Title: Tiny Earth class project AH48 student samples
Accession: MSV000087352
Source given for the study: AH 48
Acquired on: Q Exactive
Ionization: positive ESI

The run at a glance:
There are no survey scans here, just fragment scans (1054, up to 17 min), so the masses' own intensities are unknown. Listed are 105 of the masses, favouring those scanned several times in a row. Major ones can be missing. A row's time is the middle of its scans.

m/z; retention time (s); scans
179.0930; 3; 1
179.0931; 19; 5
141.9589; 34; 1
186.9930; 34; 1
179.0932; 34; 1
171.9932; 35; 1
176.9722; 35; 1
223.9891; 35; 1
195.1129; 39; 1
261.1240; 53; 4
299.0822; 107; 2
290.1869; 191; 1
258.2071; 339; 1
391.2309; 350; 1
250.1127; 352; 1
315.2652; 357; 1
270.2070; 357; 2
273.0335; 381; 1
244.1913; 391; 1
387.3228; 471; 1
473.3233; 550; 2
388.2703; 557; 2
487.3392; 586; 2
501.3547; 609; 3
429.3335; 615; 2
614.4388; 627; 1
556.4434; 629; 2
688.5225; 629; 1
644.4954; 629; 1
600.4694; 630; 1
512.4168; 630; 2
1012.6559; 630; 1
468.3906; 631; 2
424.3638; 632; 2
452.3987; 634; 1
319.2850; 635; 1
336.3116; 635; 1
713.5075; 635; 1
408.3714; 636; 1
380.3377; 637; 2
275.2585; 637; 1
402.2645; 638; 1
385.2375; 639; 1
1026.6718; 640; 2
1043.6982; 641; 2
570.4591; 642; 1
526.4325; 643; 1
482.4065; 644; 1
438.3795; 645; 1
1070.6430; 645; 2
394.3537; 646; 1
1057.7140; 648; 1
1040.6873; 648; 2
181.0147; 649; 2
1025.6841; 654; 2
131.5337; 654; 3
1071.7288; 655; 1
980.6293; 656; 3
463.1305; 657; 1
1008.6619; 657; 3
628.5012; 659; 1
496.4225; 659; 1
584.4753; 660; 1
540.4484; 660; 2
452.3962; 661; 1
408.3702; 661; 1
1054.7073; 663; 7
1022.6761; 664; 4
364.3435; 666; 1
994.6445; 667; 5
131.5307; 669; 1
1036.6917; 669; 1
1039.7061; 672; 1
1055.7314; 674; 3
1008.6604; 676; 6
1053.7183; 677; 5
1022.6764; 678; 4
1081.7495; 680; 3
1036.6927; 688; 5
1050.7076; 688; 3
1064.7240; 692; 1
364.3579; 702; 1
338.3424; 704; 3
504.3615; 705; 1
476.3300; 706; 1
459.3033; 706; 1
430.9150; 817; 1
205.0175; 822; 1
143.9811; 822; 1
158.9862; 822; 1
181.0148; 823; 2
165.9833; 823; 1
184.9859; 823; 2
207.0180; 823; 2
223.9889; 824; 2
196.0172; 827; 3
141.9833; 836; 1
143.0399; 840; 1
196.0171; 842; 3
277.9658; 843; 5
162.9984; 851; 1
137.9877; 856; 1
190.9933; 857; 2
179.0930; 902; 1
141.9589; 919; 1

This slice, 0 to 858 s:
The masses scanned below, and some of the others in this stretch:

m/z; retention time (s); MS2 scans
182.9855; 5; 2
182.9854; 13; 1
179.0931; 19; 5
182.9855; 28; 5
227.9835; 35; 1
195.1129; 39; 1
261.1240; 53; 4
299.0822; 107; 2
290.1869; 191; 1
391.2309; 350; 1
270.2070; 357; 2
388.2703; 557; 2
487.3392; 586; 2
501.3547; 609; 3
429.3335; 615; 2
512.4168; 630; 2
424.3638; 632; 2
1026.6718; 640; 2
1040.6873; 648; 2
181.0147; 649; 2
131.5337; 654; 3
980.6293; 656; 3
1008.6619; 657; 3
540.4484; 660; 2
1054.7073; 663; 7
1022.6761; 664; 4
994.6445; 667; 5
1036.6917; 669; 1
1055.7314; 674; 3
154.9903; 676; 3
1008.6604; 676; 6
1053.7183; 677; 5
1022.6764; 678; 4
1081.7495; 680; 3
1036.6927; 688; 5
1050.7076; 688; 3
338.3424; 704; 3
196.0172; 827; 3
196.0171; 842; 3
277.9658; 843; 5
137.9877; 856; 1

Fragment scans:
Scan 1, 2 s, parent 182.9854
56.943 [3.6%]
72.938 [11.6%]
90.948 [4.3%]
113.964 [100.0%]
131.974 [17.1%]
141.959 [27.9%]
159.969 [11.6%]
Reads as inorganic or metal-containing ion. (p = 0.80)

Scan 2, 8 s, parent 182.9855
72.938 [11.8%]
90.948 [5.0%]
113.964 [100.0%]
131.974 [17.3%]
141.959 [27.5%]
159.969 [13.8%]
Reads as inorganic or metal-containing ion. (p = 0.80)

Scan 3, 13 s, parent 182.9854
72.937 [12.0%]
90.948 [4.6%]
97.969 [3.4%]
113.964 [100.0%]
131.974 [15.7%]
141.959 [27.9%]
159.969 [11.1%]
Reads as inorganic or metal-containing ion. (p = 0.80)

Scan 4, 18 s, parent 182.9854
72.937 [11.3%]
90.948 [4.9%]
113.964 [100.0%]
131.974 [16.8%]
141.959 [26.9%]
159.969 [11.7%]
Reads as inorganic or metal-containing ion. (p = 0.80)

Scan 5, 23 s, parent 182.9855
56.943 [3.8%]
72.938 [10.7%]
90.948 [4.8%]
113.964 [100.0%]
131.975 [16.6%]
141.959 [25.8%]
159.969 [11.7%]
Reads as inorganic or metal-containing ion. (p = 0.80)

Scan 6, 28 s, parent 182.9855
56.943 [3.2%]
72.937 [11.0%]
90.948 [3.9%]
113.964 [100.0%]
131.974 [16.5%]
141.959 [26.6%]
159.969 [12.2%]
Reads as inorganic or metal-containing ion. (p = 0.80)

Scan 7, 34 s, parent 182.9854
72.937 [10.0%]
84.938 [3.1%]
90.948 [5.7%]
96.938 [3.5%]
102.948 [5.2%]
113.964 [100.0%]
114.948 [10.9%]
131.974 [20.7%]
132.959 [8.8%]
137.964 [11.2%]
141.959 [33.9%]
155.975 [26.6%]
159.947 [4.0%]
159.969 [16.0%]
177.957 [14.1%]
Reads as inorganic or metal-containing ion. (p = 0.80)

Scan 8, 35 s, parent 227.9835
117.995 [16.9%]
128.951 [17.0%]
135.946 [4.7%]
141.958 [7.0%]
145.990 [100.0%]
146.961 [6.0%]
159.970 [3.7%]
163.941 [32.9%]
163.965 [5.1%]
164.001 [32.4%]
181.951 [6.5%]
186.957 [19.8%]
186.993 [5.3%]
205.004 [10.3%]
Reads as inorganic or metal-containing ion. (p = 0.80)

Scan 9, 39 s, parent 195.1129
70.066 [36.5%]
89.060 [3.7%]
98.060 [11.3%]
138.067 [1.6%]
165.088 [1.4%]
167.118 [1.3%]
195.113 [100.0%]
Tentatively O=C1C2CCCN2C(=O)C2CCCN12 or a related isomer (C10H14N2O2, [M+H]+). (p = 0.59). Likely class: Carboxylic acids and derivatives.
Assigned peaks:
  70.066: C4H8N+
  98.060: C5H8NO+ (C5H7NO lost)
  195.113: C10H15N2O2+ precursor

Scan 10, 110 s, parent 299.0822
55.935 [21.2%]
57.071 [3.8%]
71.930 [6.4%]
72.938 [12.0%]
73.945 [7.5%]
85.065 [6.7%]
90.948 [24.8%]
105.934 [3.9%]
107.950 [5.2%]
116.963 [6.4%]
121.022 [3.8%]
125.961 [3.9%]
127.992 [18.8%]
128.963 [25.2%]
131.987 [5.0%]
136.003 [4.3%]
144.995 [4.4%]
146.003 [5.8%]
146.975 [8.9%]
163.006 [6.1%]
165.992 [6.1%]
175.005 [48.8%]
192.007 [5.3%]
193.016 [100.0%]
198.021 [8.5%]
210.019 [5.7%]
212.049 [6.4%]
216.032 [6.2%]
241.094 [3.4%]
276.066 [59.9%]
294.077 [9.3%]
Likely iron adduct ion: FeC12H21NO4+. (p = 0.82)

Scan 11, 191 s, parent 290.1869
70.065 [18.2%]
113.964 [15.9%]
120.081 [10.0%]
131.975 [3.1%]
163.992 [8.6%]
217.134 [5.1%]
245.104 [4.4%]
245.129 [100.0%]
Best ion formula, uncertain: C16H24N3O2+. (p = 0.70).
Assigned peaks:
  70.065: C4H8N+
  120.081: C8H10N+
  217.134: C13H17N2O+ (C3H7NO lost)
  245.129: C14H17N2O2+ (C2H7N lost)

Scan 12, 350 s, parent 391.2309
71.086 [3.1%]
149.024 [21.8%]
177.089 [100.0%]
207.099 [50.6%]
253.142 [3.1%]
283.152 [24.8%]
Likely Hexa(methoxymethyl)melamine, COCN(COC)c1nc(N(COC)COC)nc(N(COC)COC)n1 (C15H30N6O6, [M+H]+). (p = 0.79). Likely class: Organonitrogen compounds.
Chance of each structure for C15H30N6O6 [M+H]+:
  Hexa(methoxymethyl)melamine, COCN(COC)c1nc(N(COC)COC)nc(N(COC)COC)n1, p=0.79
  something else, p=0.21
Assigned peaks:
  149.024: C8H5O3+
  177.089: C7H9N6+
  207.099: C8H11N6O+

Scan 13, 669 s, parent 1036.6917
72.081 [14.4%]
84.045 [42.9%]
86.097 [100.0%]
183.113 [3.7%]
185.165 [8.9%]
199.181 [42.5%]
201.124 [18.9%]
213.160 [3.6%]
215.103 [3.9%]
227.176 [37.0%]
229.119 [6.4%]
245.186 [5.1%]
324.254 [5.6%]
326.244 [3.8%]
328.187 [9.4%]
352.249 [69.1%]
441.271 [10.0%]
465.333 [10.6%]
Likely formula C53H93N7O13 ([M+H]+, ion C53H94N7O13+). (p = 0.96). Likely class: Peptidomimetics.
Assigned peaks:
  72.081: C4H10N+
  84.045: C4H6NO+
  86.097: C5H12N+
  185.165: C10H21N2O+
  199.181: C11H23N2O+
  201.124: C9H17N2O3+
  227.176: C12H23N2O2+
  229.119: C10H17N2O4+
  245.186: C12H25N2O3+
  324.254: C19H34NO3+
  328.187: C15H26N3O5+
  352.249: C20H34NO4+

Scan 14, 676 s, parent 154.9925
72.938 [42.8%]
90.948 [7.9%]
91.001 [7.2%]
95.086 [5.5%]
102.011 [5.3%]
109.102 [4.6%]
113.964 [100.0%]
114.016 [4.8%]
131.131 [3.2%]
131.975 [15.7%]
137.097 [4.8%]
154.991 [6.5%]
Reads as inorganic or metal-containing ion. (p = 0.80)

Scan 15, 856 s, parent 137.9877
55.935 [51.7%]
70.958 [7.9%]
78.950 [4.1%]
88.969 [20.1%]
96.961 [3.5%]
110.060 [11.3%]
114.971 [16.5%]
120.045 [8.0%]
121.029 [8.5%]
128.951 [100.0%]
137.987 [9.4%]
Reads as inorganic or metal-containing ion. (p = 0.80)

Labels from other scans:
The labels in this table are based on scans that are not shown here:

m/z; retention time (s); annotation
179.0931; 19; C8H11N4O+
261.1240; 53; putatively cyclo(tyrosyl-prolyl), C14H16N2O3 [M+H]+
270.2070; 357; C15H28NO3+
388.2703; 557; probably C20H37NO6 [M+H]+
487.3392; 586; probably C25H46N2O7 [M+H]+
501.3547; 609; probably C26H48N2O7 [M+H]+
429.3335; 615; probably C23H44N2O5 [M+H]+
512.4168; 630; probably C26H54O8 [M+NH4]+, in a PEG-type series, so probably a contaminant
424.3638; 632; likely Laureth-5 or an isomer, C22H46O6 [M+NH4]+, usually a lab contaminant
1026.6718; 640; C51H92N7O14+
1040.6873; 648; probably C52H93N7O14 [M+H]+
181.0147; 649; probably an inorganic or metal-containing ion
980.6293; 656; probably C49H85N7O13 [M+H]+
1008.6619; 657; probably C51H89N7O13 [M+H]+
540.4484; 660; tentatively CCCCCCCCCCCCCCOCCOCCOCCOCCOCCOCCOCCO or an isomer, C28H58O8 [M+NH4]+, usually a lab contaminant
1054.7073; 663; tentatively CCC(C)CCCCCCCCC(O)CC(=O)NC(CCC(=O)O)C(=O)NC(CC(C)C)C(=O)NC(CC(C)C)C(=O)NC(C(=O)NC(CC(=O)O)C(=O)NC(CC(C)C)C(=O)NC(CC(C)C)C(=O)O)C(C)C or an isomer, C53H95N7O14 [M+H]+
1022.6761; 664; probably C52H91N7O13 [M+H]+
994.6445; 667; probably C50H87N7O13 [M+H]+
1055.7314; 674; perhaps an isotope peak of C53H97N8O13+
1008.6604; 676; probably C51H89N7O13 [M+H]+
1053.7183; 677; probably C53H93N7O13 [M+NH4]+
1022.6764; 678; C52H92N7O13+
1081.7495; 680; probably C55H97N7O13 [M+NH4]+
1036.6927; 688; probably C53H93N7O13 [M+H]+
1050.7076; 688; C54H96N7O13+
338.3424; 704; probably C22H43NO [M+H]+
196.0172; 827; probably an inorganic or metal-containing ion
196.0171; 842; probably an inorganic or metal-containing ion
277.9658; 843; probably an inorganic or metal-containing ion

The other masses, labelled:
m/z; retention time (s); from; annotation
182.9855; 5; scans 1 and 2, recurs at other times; probably an inorganic or metal-containing ion (perhaps background, or a peak's tail)
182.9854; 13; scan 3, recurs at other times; probably an inorganic or metal-containing ion (perhaps background, or a peak's tail)
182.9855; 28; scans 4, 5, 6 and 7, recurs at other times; probably an inorganic or metal-containing ion (perhaps background, or a peak's tail)
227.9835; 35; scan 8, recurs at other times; probably an inorganic or metal-containing ion (perhaps background, or a peak's tail)
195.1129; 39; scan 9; tentatively O=C1C2CCCN2C(=O)C2CCCN12 or an isomer, C10H14N2O2 [M+H]+
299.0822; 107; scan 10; probably an iron adduct ion
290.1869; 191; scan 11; tentatively C16H24N3O2+
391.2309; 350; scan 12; likely Hexa(methoxymethyl)melamine, C15H30N6O6 [M+H]+, usually a lab contaminant
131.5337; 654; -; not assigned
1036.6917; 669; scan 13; probably C53H93N7O13 [M+H]+
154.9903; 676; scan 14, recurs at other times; probably an inorganic or metal-containing ion (perhaps background, or a peak's tail)
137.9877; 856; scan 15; probably an inorganic or metal-containing ion